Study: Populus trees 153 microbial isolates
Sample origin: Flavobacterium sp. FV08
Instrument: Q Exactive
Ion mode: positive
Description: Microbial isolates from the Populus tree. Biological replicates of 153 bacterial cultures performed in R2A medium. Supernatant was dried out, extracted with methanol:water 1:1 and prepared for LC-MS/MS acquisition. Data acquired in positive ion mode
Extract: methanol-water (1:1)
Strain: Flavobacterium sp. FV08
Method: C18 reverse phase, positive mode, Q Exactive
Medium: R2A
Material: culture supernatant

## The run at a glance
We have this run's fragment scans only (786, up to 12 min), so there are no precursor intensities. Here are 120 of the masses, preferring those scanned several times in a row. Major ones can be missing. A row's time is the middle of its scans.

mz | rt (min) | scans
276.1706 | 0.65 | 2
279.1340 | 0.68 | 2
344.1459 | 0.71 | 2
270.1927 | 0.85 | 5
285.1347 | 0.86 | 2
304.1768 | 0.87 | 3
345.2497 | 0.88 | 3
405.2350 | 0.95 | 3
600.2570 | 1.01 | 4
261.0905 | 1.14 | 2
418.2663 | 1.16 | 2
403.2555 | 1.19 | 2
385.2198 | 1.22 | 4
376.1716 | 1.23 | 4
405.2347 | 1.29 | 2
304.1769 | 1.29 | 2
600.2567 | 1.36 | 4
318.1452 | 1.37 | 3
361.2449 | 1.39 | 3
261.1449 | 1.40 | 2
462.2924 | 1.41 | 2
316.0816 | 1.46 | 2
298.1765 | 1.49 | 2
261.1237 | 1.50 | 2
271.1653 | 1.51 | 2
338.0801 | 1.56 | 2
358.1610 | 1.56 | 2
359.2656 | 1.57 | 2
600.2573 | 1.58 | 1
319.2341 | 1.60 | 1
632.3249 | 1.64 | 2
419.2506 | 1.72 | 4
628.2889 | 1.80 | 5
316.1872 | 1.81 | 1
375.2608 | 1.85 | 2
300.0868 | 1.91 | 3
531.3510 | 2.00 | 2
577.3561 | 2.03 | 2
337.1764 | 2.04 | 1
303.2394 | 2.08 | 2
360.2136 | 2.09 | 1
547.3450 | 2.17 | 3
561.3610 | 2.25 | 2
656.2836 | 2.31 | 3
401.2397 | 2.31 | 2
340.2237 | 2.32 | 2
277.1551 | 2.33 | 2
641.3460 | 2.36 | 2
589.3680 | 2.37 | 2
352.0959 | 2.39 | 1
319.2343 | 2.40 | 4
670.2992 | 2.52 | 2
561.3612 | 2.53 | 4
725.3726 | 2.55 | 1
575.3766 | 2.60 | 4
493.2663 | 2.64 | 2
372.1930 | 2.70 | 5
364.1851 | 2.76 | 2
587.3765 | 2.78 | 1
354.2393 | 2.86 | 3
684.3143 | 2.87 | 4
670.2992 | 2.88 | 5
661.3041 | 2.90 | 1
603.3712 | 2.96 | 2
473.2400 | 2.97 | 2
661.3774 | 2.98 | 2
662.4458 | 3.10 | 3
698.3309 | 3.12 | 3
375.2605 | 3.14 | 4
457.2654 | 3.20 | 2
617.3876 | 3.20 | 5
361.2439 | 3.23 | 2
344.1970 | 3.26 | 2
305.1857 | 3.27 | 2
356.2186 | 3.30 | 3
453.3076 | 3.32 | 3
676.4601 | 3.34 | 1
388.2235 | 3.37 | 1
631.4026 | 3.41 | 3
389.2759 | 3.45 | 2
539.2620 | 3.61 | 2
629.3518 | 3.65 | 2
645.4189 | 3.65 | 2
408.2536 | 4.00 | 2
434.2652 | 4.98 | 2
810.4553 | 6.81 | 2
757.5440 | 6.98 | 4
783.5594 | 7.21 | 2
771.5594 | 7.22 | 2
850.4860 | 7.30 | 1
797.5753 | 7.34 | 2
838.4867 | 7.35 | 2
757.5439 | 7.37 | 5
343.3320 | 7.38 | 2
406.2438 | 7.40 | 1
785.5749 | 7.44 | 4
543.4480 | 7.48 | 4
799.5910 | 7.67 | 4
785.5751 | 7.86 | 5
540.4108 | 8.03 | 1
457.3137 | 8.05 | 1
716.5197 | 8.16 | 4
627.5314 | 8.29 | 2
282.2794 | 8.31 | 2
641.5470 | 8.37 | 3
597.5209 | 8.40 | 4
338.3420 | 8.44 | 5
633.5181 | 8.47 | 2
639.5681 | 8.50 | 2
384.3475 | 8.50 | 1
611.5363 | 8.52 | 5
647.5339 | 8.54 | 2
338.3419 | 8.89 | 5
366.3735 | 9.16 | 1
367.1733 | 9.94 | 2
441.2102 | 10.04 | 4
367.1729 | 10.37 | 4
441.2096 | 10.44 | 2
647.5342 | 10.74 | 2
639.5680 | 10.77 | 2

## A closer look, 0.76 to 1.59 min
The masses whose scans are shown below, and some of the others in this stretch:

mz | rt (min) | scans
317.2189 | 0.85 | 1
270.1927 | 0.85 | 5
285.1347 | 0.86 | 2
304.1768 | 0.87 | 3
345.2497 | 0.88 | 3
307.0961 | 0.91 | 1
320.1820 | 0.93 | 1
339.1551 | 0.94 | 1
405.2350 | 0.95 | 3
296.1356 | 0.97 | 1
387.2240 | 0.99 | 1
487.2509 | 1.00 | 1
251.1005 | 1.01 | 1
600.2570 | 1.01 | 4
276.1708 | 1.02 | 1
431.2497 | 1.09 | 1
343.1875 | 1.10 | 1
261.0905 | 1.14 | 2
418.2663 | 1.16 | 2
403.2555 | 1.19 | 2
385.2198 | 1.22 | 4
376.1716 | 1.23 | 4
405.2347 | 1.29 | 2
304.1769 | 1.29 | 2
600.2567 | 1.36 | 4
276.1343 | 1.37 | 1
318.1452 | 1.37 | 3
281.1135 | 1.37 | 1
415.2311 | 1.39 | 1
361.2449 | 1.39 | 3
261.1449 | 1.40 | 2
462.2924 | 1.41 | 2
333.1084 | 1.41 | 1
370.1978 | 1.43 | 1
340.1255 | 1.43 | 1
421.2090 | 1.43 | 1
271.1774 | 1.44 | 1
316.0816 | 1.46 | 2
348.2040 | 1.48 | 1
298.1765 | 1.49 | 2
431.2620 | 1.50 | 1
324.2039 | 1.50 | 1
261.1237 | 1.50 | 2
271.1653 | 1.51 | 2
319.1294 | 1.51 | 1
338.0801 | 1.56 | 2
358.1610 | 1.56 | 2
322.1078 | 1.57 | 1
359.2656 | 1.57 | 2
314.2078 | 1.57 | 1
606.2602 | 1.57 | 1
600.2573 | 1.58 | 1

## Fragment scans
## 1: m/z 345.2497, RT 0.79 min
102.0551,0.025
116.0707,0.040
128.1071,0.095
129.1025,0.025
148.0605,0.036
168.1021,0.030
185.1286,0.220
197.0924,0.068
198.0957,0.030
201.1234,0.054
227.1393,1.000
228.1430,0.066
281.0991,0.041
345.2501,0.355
C16H33N4O4+; most likely C16H32N4O4 as [M+H]+. No structure assigned. Estimated probability 0.95.
Fragment ions: 128.1071 C7H14NO+; 185.1286 C9H17N2O2+ (loss of C7H16N2O2); 201.1234 C9H17N2O3+ (loss of C7H16N2O); 227.1393 C11H19N2O3+ (loss of C5H14N2O); 345.2501 precursor
Ranked candidates for C16H32N4O4 [M+H]+: 0.19 CC(=O)NCCCCCNC(=O)CCC(=O)N(O)CCCCCN (in silico); 0.81 none of these

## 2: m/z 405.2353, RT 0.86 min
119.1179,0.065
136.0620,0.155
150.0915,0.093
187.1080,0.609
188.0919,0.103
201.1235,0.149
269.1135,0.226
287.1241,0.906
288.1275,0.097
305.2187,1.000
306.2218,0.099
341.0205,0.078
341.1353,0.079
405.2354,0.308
C17H33N4O7+; most likely C17H32N4O7 as [M+H]+. No structure assigned. Estimated probability 0.98. Likely class: Fatty Acyls.
Fragment ions: 119.1179 C5H15N2O+; 150.0915 C9H12NO+; 187.1080 C8H15N2O3+; 188.0919 C8H14NO4+; 201.1235 C9H17N2O3+; 287.1241 C12H19N2O6+ (loss of C5H14N2O); 305.2187 C13H29N4O4+ (loss of C4H4O3); 405.2354 precursor
Ranked candidates for C17H32N4O7 [M+H]+: 0.18 NCCCCCN(O)C(=O)CCC(=O)NCCCCN(O)C(=O)CCC(=O)O (in silico); 0.82 none of these

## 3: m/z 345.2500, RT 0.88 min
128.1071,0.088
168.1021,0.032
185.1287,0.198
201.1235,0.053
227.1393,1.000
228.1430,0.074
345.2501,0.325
C16H33N4O4+; most likely C16H32N4O4 as [M+H]+. No structure assigned. Estimated probability 0.97.
Fragment ions: 128.1071 C7H14NO+; 185.1287 C9H17N2O2+ (loss of C7H16N2O2); 201.1235 C9H17N2O3+ (loss of C7H16N2O); 227.1393 C11H19N2O3+ (loss of C5H14N2O); 345.2501 precursor
Ranked candidates for C16H32N4O4 [M+H]+: 0.19 CC(=O)NCCCCCNC(=O)CCC(=O)N(O)CCCCCN (in silico); 0.81 none of these

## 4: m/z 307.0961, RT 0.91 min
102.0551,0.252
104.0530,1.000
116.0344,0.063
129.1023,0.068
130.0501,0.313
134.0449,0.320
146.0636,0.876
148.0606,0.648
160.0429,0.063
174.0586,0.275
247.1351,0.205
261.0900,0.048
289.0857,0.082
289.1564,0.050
Tentatively CSCCC(NC(=O)C(CC(=O)O)NC(C)=O)C(=O)O or a related isomer (C11H18N2O6S, [M+H]+). Estimated probability 0.50. Likely class: Carboxylic acids and derivatives.
Fragment ions: 102.0551 C4H8NO2+; 104.0530 C4H10NS+; 116.0344 C4H6NO3+ (loss of C7H13NO3S); 129.1023 C6H13N2O+ (loss of C5H6O5S); 130.0501 C5H8NO3+ (loss of C6H11NO3S); 134.0449 C4H8NO4+ (loss of C7H11NO2S); 146.0636 C6H12NOS+ (loss of C5H7NO5); 148.0606 C5H10NO4+ (loss of C6H9NO2S); 160.0429 C6H10NO2S+ (loss of C5H9NO4); 174.0586 C7H12NO2S+ (loss of C4H7NO4); 261.0900 C10H17N2O4S+ (loss of CH2O2); 289.0857 C11H17N2O5S+ (loss of H2O)

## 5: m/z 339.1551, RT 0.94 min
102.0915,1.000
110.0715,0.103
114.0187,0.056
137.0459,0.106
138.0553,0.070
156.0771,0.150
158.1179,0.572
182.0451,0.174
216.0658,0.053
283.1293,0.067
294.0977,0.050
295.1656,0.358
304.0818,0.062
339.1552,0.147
C16H23N2O6+; most likely C16H22N2O6 as [M+H]+. No structure assigned. Estimated probability 0.87. Likely class: Carboxylic acids and derivatives. A better scan would help confirm this.
Fragment ions: 102.0915 C5H12NO+; 114.0187 C4H4NO3+; 138.0553 C7H8NO2+; 158.1179 C8H16NO2+ (loss of C8H7NO4); 182.0451 C8H8NO4+ (loss of C8H15NO2); 283.1293 C13H19N2O5+ (loss of C3H4O); 294.0977 C14H16NO6+ (loss of C2H7N); 295.1656 C15H23N2O4+ (loss of CO2); 339.1552 precursor

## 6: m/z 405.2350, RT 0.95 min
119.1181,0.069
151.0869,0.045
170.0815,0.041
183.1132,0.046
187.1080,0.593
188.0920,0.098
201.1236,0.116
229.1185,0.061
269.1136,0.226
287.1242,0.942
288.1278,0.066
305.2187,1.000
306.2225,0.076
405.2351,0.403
C17H33N4O7+; most likely C17H32N4O7 as [M+H]+. No structure assigned. Estimated probability 0.99. Likely class: Fatty Acyls.
Fragment ions: 119.1181 C5H15N2O+; 151.0869 C8H11N2O+; 170.0815 C8H12NO3+; 183.1132 C9H15N2O2+; 187.1080 C8H15N2O3+; 188.0920 C8H14NO4+; 201.1236 C9H17N2O3+; 229.1185 C10H17N2O4+ (loss of C7H16N2O3); 287.1242 C12H19N2O6+ (loss of C5H14N2O); 305.2187 C13H29N4O4+ (loss of C4H4O3); 405.2351 precursor
Ranked candidates for C17H32N4O7 [M+H]+: 0.18 NCCCCCN(O)C(=O)CCC(=O)NCCCCN(O)C(=O)CCC(=O)O (in silico); 0.82 none of these

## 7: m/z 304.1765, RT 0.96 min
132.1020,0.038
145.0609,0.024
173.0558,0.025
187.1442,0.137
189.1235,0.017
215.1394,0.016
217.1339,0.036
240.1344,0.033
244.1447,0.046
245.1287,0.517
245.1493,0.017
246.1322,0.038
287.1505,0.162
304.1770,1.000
Tentatively N=C(N)NCCCC1NC(=O)C(Cc2ccccc2)NC1=O or a related isomer (C15H21N5O2, [M+H]+). Estimated probability 0.63. Likely class: Carboxylic acids and derivatives.
Fragment ions: 132.1020 C6H14NO2+ (loss of C9H8N4); 187.1442 C9H19N2O2+ (loss of C6H3N3); 217.1339 C13H17N2O+ (loss of C2H5N3O); 244.1447 C14H18N3O+ (loss of CH4N2O); 245.1287 C14H17N2O2+ (loss of CH5N3); 287.1505 C15H19N4O2+ (loss of NH3); 304.1770 precursor

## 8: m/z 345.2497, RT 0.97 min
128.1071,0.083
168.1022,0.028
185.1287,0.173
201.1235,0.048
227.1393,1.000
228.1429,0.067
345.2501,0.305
C16H33N4O4+; most likely C16H32N4O4 as [M+H]+. No structure assigned. Estimated probability 0.97.
Fragment ions: 128.1071 C7H14NO+; 185.1287 C9H17N2O2+ (loss of C7H16N2O2); 201.1235 C9H17N2O3+ (loss of C7H16N2O); 227.1393 C11H19N2O3+ (loss of C5H14N2O); 345.2501 precursor
Ranked candidates for C16H32N4O4 [M+H]+: 0.19 CC(=O)NCCCCCNC(=O)CCC(=O)N(O)CCCCCN (in silico); 0.81 none of these

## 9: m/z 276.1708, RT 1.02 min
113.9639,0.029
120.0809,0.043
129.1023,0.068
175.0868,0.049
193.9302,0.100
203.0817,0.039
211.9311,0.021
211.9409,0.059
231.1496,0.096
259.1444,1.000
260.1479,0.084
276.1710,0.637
C15H22N3O2+; most likely C15H21N3O2 as [M+H]+. No structure assigned. Estimated probability 0.71. Likely class: Carboxylic acids and derivatives.
Fragment ions: 120.0809 C8H10N+ (loss of C7H12N2O2); 129.1023 C6H13N2O+ (loss of C9H9NO); 175.0868 C10H11N2O+ (loss of C5H11NO); 231.1496 C14H19N2O+ (loss of CH3NO); 259.1444 C15H19N2O2+ (loss of NH3); 276.1710 precursor
Ranked candidates for C15H21N3O2 [M+H]+: 0.39 3-(4-aminobutyl)-6-benzylpiperazine-2,5-dione, NCCCCC1NC(=O)C(Cc2ccccc2)NC1=O; 0.61 none of these

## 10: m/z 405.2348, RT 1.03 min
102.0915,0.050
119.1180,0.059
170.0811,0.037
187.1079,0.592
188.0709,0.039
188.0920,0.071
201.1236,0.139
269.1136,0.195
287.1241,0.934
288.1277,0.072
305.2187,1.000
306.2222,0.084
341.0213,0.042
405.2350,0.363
C17H33N4O7+; most likely C17H32N4O7 as [M+H]+. No structure assigned. Estimated probability 0.99. Likely class: Fatty Acyls.
Fragment ions: 102.0915 C5H12NO+; 119.1180 C5H15N2O+; 187.1079 C8H15N2O3+; 188.0920 C8H14NO4+; 201.1236 C9H17N2O3+; 287.1241 C12H19N2O6+ (loss of C5H14N2O); 305.2187 C13H29N4O4+ (loss of C4H4O3); 405.2350 precursor
Ranked candidates for C17H32N4O7 [M+H]+: 0.18 NCCCCCN(O)C(=O)CCC(=O)NCCCCN(O)C(=O)CCC(=O)O (in silico); 0.82 none of these

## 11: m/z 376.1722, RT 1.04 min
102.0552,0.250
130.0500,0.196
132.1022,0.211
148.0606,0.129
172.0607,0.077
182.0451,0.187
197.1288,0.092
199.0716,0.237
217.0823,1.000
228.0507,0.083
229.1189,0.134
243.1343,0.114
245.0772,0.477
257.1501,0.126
C15H26N3O8+; most likely C15H25N3O8 as [M+H]+. No structure assigned. Estimated probability 0.97.
Fragment ions: 102.0552 C4H8NO2+; 130.0500 C5H8NO3+; 132.1022 C6H14NO2+; 148.0606 C5H10NO4+; 172.0607 C7H10NO4+; 182.0451 C8H8NO4+ (loss of C7H18N2O4); 197.1288 C10H17N2O2+ (loss of C5H9NO6); 199.0716 C8H11N2O4+ (loss of C7H15NO4); 217.0823 C8H13N2O5+ (loss of C7H13NO3); 228.0507 C9H10NO6+ (loss of C6H16N2O2); 229.1189 C10H17N2O4+ (loss of C5H9NO4); 243.1343 C11H19N2O4+ (loss of C4H7NO4); 245.0772 C9H13N2O6+ (loss of C6H13NO2); 257.1501 C12H21N2O4+ (loss of C3H5NO4)

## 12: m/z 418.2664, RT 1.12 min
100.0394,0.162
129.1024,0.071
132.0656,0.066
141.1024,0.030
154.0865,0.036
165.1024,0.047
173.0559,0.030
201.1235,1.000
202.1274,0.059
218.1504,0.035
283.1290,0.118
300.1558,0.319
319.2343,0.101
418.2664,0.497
Composition C18H36N5O6+; not identified further. Estimated probability 1.00.
Fragment ions: 100.0394 C4H6NO2+; 129.1024 C6H13N2O+; 132.0656 C5H10NO3+; 165.1024 C9H13N2O+; 201.1235 C9H17N2O3+; 300.1558 C13H22N3O5+ (loss of C5H14N2O); 319.2343 C14H31N4O4+ (loss of C4H5NO2); 418.2664 precursor

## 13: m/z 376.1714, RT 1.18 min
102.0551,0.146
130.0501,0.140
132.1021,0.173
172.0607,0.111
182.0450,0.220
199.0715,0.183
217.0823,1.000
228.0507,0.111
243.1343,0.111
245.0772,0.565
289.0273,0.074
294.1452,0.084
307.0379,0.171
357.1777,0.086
C15H26N3O8+; most likely C15H25N3O8 as [M+H]+. No structure assigned. Estimated probability 0.99.
Fragment ions: 102.0551 C4H8NO2+; 130.0501 C5H8NO3+; 132.1021 C6H14NO2+; 172.0607 C7H10NO4+; 182.0450 C8H8NO4+ (loss of C7H18N2O4); 199.0715 C8H11N2O4+ (loss of C7H15NO4); 217.0823 C8H13N2O5+ (loss of C7H13NO3); 228.0507 C9H10NO6+ (loss of C6H16N2O2); 243.1343 C11H19N2O4+ (loss of C4H7NO4); 245.0772 C9H13N2O6+ (loss of C6H13NO2); 294.1452 C14H20N3O4+

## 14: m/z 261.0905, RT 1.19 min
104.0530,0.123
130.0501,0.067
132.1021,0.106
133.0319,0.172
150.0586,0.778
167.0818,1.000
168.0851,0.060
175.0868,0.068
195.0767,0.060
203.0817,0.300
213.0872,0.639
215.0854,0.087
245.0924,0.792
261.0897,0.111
C10H17N2O4S+; most likely C10H16N2O4S as [M+H]+. No structure assigned. Estimated probability 0.94. Likely class: Carboxylic acids and derivatives.
Fragment ions: 104.0530 C4H10NS+ (loss of C6H7NO4); 130.0501 C5H8NO3+ (loss of C5H9NOS); 132.1021 C6H14NO2+ (loss of C4H3NO2S); 133.0319 C5H9O2S+ (loss of C5H8N2O2); 150.0586 C5H12NO2S+ (loss of C5H5NO2); 167.0818 C8H11N2O2+ (loss of C2H6O2S); 175.0868 C10H11N2O+; 195.0767 C9H11N2O3+; 213.0872 C9H13N2O4+ (loss of CH4S); 215.0854 C9H15N2O2S+ (loss of CH2O2); 261.0897 precursor

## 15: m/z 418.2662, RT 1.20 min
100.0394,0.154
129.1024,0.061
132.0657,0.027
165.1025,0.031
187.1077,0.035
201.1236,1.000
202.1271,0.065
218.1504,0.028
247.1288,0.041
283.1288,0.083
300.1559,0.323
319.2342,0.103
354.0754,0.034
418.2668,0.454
Composition C18H36N5O6+; not identified further. Estimated probability 1.00.
Fragment ions: 100.0394 C4H6NO2+; 129.1024 C6H13N2O+; 201.1236 C9H17N2O3+; 247.1288 C10H19N2O5+ (loss of C8H17N3O); 300.1559 C13H22N3O5+ (loss of C5H14N2O); 319.2342 C14H31N4O4+ (loss of C4H5NO2); 418.2668 precursor

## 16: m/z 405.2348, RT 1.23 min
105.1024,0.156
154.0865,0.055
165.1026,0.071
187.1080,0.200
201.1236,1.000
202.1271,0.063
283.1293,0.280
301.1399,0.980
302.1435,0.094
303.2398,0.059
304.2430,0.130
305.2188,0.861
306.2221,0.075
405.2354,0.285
C17H33N4O7+; most likely C17H32N4O7 as [M+H]+. No structure assigned. Estimated probability 1.00. Likely class: Fatty Acyls.
Fragment ions: 105.1024 C4H13N2O+; 154.0865 C8H12NO2+; 165.1026 C9H13N2O+; 187.1080 C8H15N2O3+; 201.1236 C9H17N2O3+; 301.1399 C13H21N2O6+ (loss of C4H12N2O); 303.2398 C14H31N4O3+ (loss of C3H2O4); 305.2188 C13H29N4O4+ (loss of C4H4O3); 405.2354 precursor
Ranked candidates for C17H32N4O7 [M+H]+: 0.16 NCCCCN(O)C(=O)CCC(=O)NCCCCCN(O)C(=O)CCC(=O)O (in silico); 0.84 none of these

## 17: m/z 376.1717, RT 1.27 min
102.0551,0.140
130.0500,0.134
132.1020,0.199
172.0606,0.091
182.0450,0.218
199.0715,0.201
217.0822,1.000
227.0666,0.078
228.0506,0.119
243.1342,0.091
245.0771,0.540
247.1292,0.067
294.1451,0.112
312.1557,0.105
C15H26N3O8+; most likely C15H25N3O8 as [M+H]+. No structure assigned. Estimated probability 1.00.
Fragment ions: 102.0551 C4H8NO2+; 130.0500 C5H8NO3+; 132.1020 C6H14NO2+; 172.0606 C7H10NO4+; 182.0450 C8H8NO4+ (loss of C7H18N2O4); 199.0715 C8H11N2O4+ (loss of C7H15NO4); 217.0822 C8H13N2O5+ (loss of C7H13NO3); 227.0666 C9H11N2O5+ (loss of C6H15NO3); 228.0506 C9H10NO6+ (loss of C6H16N2O2); 243.1342 C11H19N2O4+ (loss of C4H7NO4); 245.0771 C9H13N2O6+ (loss of C6H13NO2); 247.1292 C10H19N2O5+ (loss of C5H7NO3); 294.1451 C14H20N3O4+; 312.1557 C14H22N3O5+ (loss of CH2O2 + H2O)

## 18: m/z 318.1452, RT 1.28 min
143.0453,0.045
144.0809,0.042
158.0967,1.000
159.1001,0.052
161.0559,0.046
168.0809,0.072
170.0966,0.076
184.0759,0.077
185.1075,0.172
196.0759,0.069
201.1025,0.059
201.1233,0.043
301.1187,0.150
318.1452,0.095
C16H20N3O4+; most likely C16H19N3O4 as [M+H]+. No structure assigned. Estimated probability 1.00. Likely class: Harmala alkaloids.
Fragment ions: 143.0453 C5H7N2O3+ (loss of C11H13NO); 144.0809 C10H10N+ (loss of C6H10N2O4); 158.0967 C11H12N+ (loss of C5H8N2O4); 161.0559 C5H9N2O4+ (loss of C11H11N); 168.0809 C12H10N+ (loss of C4H10N2O4); 170.0966 C12H12N+ (loss of C4H8N2O4); 184.0759 C12H10NO+ (loss of C4H10N2O3); 185.1075 C12H13N2+ (loss of C4H7NO4); 196.0759 C13H10NO+ (loss of C3H10N2O3); 201.1025 C12H13N2O+ (loss of C4H7NO3); 301.1187 C16H17N2O4+ (loss of NH3); 318.1452 precursor
Ranked candidates for C16H19N3O4 [M+H]+: 0.14 CC1NC(C(=O)NC(CO)C(=O)O)Cc2c1[nH]c1ccccc21 (in silico); 0.86 none of these

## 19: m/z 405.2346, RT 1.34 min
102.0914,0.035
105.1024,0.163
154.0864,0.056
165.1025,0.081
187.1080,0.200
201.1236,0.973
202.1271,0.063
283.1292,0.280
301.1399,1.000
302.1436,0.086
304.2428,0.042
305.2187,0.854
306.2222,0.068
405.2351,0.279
C17H33N4O7+; most likely C17H32N4O7 as [M+H]+. No structure assigned. Estimated probability 1.00. Likely class: Fatty Acyls.
Fragment ions: 105.1024 C4H13N2O+; 154.0864 C8H12NO2+; 165.1025 C9H13N2O+; 187.1080 C8H15N2O3+; 201.1236 C9H17N2O3+; 301.1399 C13H21N2O6+ (loss of C4H12N2O); 305.2187 C13H29N4O4+ (loss of C4H4O3); 405.2351 precursor
Ranked candidates for C17H32N4O7 [M+H]+: 0.16 NCCCCN(O)C(=O)CCC(=O)NCCCCCN(O)C(=O)CCC(=O)O (in silico); 0.84 none of these

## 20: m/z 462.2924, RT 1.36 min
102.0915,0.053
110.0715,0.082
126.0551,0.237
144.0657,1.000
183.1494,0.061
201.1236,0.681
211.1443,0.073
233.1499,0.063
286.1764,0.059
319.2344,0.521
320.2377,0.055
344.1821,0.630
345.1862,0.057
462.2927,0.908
C20H40N5O7+; most likely C20H39N5O7 as [M+H]+. No structure assigned. Estimated probability 0.99.
Fragment ions: 102.0915 C5H12NO+; 110.0715 C5H8N3+; 126.0551 C6H8NO2+; 144.0657 C6H10NO3+; 183.1494 C10H19N2O+; 201.1236 C9H17N2O3+; 211.1443 C11H19N2O2+; 233.1499 C10H21N2O4+; 286.1764 C13H24N3O4+ (loss of C7H16N2O3); 319.2344 C14H31N4O4+ (loss of C6H9NO3); 344.1821 C15H26N3O6+ (loss of C5H14N2O); 462.2927 precursor
Ranked candidates for C20H39N5O7 [M+H]+: 0.16 NCCCCCN(O)C(=O)CCC(=O)NCCCCCN(O)C(=O)CCC(=O)NCCO (in silico); 0.84 none of these

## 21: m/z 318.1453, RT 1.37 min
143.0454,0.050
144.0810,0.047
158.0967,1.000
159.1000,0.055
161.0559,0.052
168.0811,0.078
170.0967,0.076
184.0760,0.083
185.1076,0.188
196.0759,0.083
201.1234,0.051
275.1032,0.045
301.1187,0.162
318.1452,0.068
C16H20N3O4+; most likely C16H19N3O4 as [M+H]+. No structure assigned. Estimated probability 0.99. Likely class: Harmala alkaloids.
Fragment ions: 143.0454 C5H7N2O3+ (loss of C11H13NO); 144.0810 C10H10N+ (loss of C6H10N2O4); 158.0967 C11H12N+ (loss of C5H8N2O4); 161.0559 C5H9N2O4+ (loss of C11H11N); 168.0811 C12H10N+ (loss of C4H10N2O4); 170.0967 C12H12N+ (loss of C4H8N2O4); 184.0760 C12H10NO+ (loss of C4H10N2O3); 185.1076 C12H13N2+ (loss of C4H7NO4); 196.0759 C13H10NO+ (loss of C3H10N2O3); 275.1032 C14H15N2O4+ (loss of C2H5N); 301.1187 C16H17N2O4+ (loss of NH3); 318.1452 precursor
Ranked candidates for C16H19N3O4 [M+H]+: 0.14 CC1NC(C(=O)NC(CO)C(=O)O)Cc2c1[nH]c1ccccc21 (in silico); 0.86 none of these

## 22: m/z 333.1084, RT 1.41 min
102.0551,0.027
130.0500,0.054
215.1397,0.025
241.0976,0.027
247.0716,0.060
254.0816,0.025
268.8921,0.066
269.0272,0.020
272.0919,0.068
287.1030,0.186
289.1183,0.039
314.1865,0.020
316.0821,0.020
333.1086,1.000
C16H17N2O6+; most likely C16H16N2O6 as [M+H]+. No structure assigned. Estimated probability 0.82.
Fragment ions: 102.0551 C4H8NO2+; 130.0500 C5H8NO3+; 241.0976 C14H13N2O2+ (loss of C2H4O4); 247.0716 C12H11N2O4+ (loss of C4H6O2); 254.0816 C15H12NO3+ (loss of CH5NO3); 272.0919 C15H14NO4+ (loss of CH3NO2); 287.1030 C15H15N2O4+ (loss of CH2O2); 289.1183 C15H17N2O4+ (loss of CO2); 316.0821 C16H14NO6+ (loss of NH3); 333.1086 precursor

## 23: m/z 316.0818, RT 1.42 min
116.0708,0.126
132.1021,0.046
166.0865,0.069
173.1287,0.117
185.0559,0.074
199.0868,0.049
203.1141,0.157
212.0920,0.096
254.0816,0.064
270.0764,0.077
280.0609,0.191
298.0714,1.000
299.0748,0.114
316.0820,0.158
Appears at about the same time as scan 22, and together they fit one molecule, C16H16N2O6, as [M+H]+ there and [M+H-NH3]+ here. The ion is then C16H14NO6+.
Fragment ions: 254.0816 C15H12NO3+ (loss of CH2O3); 270.0764 C15H12NO4+ (loss of CH2O2); 280.0609 C16H10NO4+ (loss of 2 H2O); 298.0714 C16H12NO5+ (loss of H2O); 316.0820 precursor

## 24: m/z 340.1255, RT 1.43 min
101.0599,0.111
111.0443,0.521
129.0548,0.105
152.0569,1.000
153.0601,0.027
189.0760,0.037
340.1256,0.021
C13H18N5O6+; most likely C13H17N5O6 as [M+H]+. No structure assigned. Estimated probability 0.98. Likely class: Purine nucleosides.
Fragment ions: 101.0599 C5H9O2+; 111.0443 C6H7O2+; 129.0548 C6H9O3+; 152.0569 C5H6N5O+ (loss of C8H12O5); 340.1256 precursor
Ranked candidates for C13H17N5O6 [M+H]+: 0.06 COC1C(O)C(COC(C)=O)OC1n1cnc2c(=O)nc(N)[nH]c21 (in silico); 0.04 COC1C(O)C(CO)OC1n1cnc2c(=O)[nH]c(NC(C)=O)nc21; 0.04 COC1OC2C(C(C)O)OC(n3cnc4c(=O)[nH]c(N)nc43)C2O1; 0.86 none of these

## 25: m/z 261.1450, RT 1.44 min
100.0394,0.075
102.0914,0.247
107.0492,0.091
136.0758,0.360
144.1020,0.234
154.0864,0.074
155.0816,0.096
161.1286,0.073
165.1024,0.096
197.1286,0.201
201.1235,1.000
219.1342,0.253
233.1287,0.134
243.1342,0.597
Composition C11H21N2O5+; not identified further. Estimated probability 1.00. Likely class: Fatty Acyls.
Fragment ions: 100.0394 C4H6NO2+ (loss of C7H15NO3); 102.0914 C5H12NO+ (loss of C6H9NO4); 107.0492 C7H7O+; 136.0758 C8H10NO+; 144.1020 C7H14NO2+ (loss of C4H7NO3); 154.0864 C8H12NO2+ (loss of C3H9NO3); 155.0816 C7H11N2O2+ (loss of C4H10O3); 161.1286 C7H17N2O2+ (loss of C4H4O3); 165.1024 C9H13N2O+; 197.1286 C10H17N2O2+ (loss of CH2O2 + H2O); 201.1235 C9H17N2O3+ (loss of C2H4O2); 219.1342 C9H19N2O4+ (loss of C2H2O); 243.1342 C11H19N2O4+ (loss of H2O)

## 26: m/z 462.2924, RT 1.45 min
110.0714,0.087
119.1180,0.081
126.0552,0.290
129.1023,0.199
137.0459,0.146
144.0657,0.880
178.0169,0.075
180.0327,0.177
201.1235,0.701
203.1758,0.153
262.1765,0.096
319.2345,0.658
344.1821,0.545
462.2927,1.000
C20H40N5O7+; most likely C20H39N5O7 as [M+H]+. No structure assigned. Estimated probability 0.97.
Fragment ions: 110.0714 C5H8N3+; 119.1180 C5H15N2O+; 126.0552 C6H8NO2+; 129.1023 C6H13N2O+; 137.0459 C5H5N4O+; 144.0657 C6H10NO3+; 201.1235 C9H17N2O3+; 203.1758 C10H23N2O2+; 262.1765 C11H24N3O4+; 319.2345 C14H31N4O4+ (loss of C6H9NO3); 344.1821 C15H26N3O6+ (loss of C5H14N2O); 462.2927 precursor
Ranked candidates for C20H39N5O7 [M+H]+: 0.16 NCCCCCN(O)C(=O)CCC(=O)NCCCCCN(O)C(=O)CCC(=O)NCCO (in silico); 0.84 none of these

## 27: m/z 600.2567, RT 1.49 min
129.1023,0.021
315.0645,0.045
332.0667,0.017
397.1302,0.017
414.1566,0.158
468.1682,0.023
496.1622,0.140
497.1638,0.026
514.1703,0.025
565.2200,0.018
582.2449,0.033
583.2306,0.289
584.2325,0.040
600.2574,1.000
C32H35FN7O2S+ fits the precursor's mass; [M+H]+ of C32H34FN7O2S. Structure not assigned.
Fragment ions: 129.1023 C6H13N2O+; 315.0645 C21H12FS+; 414.1566 C26H23FN2S+•; 514.1703 C28H25FN5O2S+ (loss of C4H10N2); 565.2200 C32H30FN6OS+ (loss of H2O + NH3); 582.2449 C32H33FN7OS+ (loss of H2O); 583.2306 C32H32FN6O2S+ (loss of NH3); 600.2574 precursor

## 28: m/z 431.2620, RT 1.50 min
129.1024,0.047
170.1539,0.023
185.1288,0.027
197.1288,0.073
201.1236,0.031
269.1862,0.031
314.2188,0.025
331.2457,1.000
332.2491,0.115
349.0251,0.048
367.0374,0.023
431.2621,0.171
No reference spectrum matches. No confident formula.

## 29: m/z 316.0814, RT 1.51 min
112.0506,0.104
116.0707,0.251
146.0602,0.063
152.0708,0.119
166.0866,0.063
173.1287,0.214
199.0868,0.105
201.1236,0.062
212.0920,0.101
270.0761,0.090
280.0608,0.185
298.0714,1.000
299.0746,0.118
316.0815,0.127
Elutes with scan 22, and the two masses fit one molecule, C16H16N2O6, as [M+H]+ there and [M+H-NH3]+ here. So this ion is probably C16H14NO6+.
Fragment ions: 146.0602 C9H8NO+ (loss of C7H6O5); 152.0708 C8H10NO2+ (loss of C8H4O4); 270.0761 C15H12NO4+ (loss of CH2O2); 280.0608 C16H10NO4+ (loss of 2 H2O); 298.0714 C16H12NO5+ (loss of H2O); 316.0815 precursor

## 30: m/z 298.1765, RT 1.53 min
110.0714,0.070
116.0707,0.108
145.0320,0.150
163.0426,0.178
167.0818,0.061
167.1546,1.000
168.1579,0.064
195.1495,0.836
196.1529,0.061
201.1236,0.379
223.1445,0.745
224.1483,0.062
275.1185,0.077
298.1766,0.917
Tentative composition C14H24N3O4+. Estimated probability 0.52.
Fragment ions: 110.0714 C5H8N3+ (loss of C9H16O4); 116.0707 C5H10NO2+ (loss of C9H14N2O2); 167.0818 C8H11N2O2+ (loss of C6H13NO2); 167.1546 C10H19N2+ (loss of C4H5NO4); 195.1495 C11H19N2O+ (loss of C3H5NO3); 201.1236 C9H17N2O3+ (loss of C5H7NO); 223.1445 C12H19N2O2+ (loss of C2H5NO2); 298.1766 precursor

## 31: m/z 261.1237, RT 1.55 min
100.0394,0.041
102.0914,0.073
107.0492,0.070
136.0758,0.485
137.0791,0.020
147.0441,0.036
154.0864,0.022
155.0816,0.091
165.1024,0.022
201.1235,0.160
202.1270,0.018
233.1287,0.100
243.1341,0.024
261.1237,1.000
cyclo(tyrosyl-prolyl), O=C1NC(Cc2ccc(O)cc2)C(=O)N2CCCC12 or a close isomer (C14H16N2O3, [M+H]+). Estimated probability 0.96. Likely class: Carboxylic acids and derivatives.
Fragment ions: 100.0394 C4H6NO2+ (loss of C10H11NO); 102.0914 C5H12NO+ (loss of C9H5NO2); 107.0492 C7H7O+ (loss of C7H10N2O2); 136.0758 C8H10NO+ (loss of C6H7NO2); 147.0441 C9H7O2+ (loss of C5H10N2O); 154.0864 C8H12NO2+ (loss of C6H5NO); 155.0816 C7H11N2O2+ (loss of C7H6O); 165.1024 C9H13N2O+ (loss of C5H4O2); 233.1287 C13H17N2O2+ (loss of CO); 261.1237 precursor
Ranked candidates for C14H16N2O3 [M+H]+: 0.50 cyclo(tyrosyl-prolyl), O=C1NC(Cc2ccc(O)cc2)C(=O)N2CCCC12; 0.50 none of these

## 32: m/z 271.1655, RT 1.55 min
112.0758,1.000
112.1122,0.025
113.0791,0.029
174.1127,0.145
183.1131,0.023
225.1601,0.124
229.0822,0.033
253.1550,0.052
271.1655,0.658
C13H23N2O4+; most likely C13H22N2O4 as [M+H]+. No structure assigned. Estimated probability 0.98. Likely class: Carboxylic acids and derivatives.
Fragment ions: 112.0758 C6H10NO+ (loss of C7H13NO3); 174.1127 C8H16NO3+ (loss of C5H7NO); 225.1601 C12H21N2O2+ (loss of CH2O2); 253.1550 C13H21N2O3+ (loss of H2O); 271.1655 precursor

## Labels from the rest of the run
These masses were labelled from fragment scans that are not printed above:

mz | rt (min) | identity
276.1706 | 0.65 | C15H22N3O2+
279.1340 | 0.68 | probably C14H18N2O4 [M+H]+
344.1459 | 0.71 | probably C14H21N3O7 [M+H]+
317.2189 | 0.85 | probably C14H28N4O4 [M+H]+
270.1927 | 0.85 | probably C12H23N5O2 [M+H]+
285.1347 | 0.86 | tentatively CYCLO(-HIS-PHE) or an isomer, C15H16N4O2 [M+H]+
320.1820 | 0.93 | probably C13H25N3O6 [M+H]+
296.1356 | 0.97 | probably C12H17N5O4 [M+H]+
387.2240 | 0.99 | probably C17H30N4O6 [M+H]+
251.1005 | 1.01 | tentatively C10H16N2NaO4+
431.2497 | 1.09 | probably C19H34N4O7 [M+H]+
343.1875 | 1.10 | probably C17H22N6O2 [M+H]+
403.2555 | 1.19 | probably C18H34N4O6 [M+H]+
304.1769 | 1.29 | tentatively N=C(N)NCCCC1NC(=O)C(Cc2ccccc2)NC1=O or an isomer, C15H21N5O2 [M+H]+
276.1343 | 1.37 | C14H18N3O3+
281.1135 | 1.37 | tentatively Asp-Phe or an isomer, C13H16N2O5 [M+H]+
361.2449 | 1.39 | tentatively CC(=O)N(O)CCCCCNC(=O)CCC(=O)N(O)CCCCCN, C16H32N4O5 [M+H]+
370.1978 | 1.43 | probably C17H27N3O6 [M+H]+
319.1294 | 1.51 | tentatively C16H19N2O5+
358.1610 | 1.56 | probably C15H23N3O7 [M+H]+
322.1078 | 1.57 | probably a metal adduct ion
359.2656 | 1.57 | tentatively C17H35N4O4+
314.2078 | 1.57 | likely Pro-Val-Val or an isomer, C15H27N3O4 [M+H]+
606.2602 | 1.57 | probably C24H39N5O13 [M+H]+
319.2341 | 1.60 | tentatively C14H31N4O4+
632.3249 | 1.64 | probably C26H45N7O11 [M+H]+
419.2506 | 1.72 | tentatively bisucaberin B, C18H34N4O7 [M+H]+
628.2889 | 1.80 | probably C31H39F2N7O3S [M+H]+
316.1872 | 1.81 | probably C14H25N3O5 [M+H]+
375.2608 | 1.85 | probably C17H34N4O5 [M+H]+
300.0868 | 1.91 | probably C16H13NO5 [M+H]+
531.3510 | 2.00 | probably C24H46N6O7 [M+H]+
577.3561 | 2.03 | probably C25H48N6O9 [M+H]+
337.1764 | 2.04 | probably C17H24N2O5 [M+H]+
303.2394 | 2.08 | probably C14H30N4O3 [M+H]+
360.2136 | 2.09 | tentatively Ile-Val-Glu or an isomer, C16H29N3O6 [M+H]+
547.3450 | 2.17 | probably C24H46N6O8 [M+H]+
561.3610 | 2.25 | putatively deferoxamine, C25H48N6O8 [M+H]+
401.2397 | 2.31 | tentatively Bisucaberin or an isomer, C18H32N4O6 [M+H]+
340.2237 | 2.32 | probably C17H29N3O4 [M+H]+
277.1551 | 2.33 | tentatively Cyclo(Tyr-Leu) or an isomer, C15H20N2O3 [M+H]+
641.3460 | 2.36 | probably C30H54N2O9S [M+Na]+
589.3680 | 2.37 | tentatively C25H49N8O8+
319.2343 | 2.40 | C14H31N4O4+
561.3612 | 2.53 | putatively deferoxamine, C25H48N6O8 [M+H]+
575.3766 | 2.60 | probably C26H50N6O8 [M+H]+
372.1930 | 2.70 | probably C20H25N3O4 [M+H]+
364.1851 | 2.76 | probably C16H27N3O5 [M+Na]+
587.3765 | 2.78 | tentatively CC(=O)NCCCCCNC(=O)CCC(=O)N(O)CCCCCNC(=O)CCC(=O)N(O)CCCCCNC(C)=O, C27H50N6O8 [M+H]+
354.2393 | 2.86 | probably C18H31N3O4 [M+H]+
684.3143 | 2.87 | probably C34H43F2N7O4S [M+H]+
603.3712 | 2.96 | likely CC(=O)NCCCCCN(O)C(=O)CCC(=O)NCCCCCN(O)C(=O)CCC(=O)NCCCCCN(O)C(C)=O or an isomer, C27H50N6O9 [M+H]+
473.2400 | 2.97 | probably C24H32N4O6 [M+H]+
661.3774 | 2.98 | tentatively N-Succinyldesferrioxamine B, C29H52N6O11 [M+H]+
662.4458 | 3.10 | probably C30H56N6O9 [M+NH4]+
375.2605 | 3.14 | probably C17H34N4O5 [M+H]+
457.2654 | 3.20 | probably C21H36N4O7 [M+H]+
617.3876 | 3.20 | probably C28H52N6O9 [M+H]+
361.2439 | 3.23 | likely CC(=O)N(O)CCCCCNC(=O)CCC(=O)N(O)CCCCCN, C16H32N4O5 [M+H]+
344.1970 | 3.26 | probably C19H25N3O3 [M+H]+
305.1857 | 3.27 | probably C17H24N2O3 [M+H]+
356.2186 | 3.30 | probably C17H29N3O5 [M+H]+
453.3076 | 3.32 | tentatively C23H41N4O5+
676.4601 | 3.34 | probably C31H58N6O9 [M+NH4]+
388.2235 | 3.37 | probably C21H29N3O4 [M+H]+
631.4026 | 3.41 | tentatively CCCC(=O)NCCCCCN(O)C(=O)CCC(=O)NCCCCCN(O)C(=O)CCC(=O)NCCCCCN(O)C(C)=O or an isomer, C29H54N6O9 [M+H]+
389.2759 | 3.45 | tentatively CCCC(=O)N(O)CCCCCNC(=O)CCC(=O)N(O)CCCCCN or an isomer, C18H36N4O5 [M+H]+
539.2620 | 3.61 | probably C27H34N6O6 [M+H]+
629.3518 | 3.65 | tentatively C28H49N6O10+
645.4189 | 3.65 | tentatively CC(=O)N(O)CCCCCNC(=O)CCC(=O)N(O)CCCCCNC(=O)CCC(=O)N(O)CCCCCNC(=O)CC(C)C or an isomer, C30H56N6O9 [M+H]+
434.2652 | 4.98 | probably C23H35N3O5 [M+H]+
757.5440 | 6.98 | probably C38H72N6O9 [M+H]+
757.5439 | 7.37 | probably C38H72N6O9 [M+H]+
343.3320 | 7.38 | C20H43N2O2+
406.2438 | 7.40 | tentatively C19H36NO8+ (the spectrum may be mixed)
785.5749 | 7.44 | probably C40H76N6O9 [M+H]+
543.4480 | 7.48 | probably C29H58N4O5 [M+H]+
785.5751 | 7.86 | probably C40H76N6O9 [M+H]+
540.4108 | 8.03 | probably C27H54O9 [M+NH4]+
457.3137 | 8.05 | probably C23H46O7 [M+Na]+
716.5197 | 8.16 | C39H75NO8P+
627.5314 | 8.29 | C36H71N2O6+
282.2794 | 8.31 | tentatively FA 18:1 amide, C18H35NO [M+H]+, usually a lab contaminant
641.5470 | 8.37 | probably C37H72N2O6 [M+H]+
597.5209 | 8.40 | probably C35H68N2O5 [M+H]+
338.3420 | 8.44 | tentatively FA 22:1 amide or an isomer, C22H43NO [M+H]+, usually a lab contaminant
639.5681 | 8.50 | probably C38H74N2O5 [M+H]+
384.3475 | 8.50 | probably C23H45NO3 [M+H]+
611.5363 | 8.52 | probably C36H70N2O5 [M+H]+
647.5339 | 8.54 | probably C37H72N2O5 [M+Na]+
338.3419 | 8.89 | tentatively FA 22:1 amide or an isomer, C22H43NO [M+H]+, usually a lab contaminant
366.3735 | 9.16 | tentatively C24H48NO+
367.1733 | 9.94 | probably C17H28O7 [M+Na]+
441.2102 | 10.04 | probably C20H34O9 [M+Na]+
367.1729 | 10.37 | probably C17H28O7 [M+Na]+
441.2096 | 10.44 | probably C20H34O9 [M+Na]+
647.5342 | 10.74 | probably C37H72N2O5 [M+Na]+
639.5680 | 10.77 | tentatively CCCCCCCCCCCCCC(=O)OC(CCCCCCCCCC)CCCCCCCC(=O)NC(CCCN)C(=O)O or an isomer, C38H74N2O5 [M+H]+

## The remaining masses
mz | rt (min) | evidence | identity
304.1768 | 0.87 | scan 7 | tentatively N=C(N)NCCCC1NC(=O)C(Cc2ccccc2)NC1=O or an isomer, C15H21N5O2 [M+H]+
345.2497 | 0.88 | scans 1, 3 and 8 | probably C16H32N4O4 [M+H]+
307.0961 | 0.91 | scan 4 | tentatively CSCCC(NC(=O)C(CC(=O)O)NC(C)=O)C(=O)O or an isomer, C11H18N2O6S [M+H]+
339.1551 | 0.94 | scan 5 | probably C16H22N2O6 [M+H]+
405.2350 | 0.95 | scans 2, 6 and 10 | probably C17H32N4O7 [M+H]+
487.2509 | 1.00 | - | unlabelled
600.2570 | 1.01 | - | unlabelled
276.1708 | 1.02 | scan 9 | probably C15H21N3O2 [M+H]+
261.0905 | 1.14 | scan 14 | probably C10H16N2O4S [M+H]+
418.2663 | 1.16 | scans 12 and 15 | C18H36N5O6+
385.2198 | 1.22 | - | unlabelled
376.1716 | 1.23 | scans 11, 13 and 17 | probably C15H25N3O8 [M+H]+
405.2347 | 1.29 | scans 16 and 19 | probably C17H32N4O7 [M+H]+
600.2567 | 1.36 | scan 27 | probably C32H34FN7O2S [M+H]+
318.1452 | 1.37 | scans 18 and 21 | probably C16H19N3O4 [M+H]+
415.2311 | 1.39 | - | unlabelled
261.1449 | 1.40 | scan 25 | C11H21N2O5+
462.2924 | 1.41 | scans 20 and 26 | probably C20H39N5O7 [M+H]+
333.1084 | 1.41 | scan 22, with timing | probably [M+NH4]+ of the molecule that gives 316.0816 (C16H13NO6)
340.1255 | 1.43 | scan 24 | probably C13H17N5O6 [M+H]+
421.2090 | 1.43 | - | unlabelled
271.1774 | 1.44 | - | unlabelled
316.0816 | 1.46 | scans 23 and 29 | probably C16H13NO6 [M+H]+
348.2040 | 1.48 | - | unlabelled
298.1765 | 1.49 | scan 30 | tentatively C14H24N3O4+
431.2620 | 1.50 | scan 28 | unlabelled
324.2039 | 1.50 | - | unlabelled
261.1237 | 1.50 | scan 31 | cyclo(tyrosyl-prolyl) or an isomer, C14H16N2O3 [M+H]+
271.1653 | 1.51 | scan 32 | probably C13H22N2O4 [M+H]+
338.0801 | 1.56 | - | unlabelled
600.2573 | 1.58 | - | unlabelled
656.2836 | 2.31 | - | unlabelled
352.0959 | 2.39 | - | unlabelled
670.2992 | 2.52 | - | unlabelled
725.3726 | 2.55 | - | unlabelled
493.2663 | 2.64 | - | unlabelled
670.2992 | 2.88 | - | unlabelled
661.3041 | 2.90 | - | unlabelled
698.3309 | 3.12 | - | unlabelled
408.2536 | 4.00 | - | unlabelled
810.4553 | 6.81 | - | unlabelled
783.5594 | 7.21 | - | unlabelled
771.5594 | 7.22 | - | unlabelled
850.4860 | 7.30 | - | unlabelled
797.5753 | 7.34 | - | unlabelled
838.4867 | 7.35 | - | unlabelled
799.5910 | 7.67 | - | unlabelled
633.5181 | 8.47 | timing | probably [M+Na]+ of the molecule that gives 611.5363 (C36H70N2O5)

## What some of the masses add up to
- At 1.46 min, 2 masses probably come from one molecule, C16H13NO6: 316.0816 [M+H]+ and 333.1084 [M+NH4]+.
- At 8.52 min, 2 masses probably come from one molecule, C36H70N2O5: 611.5363 [M+H]+ and 633.5181 [M+Na]+.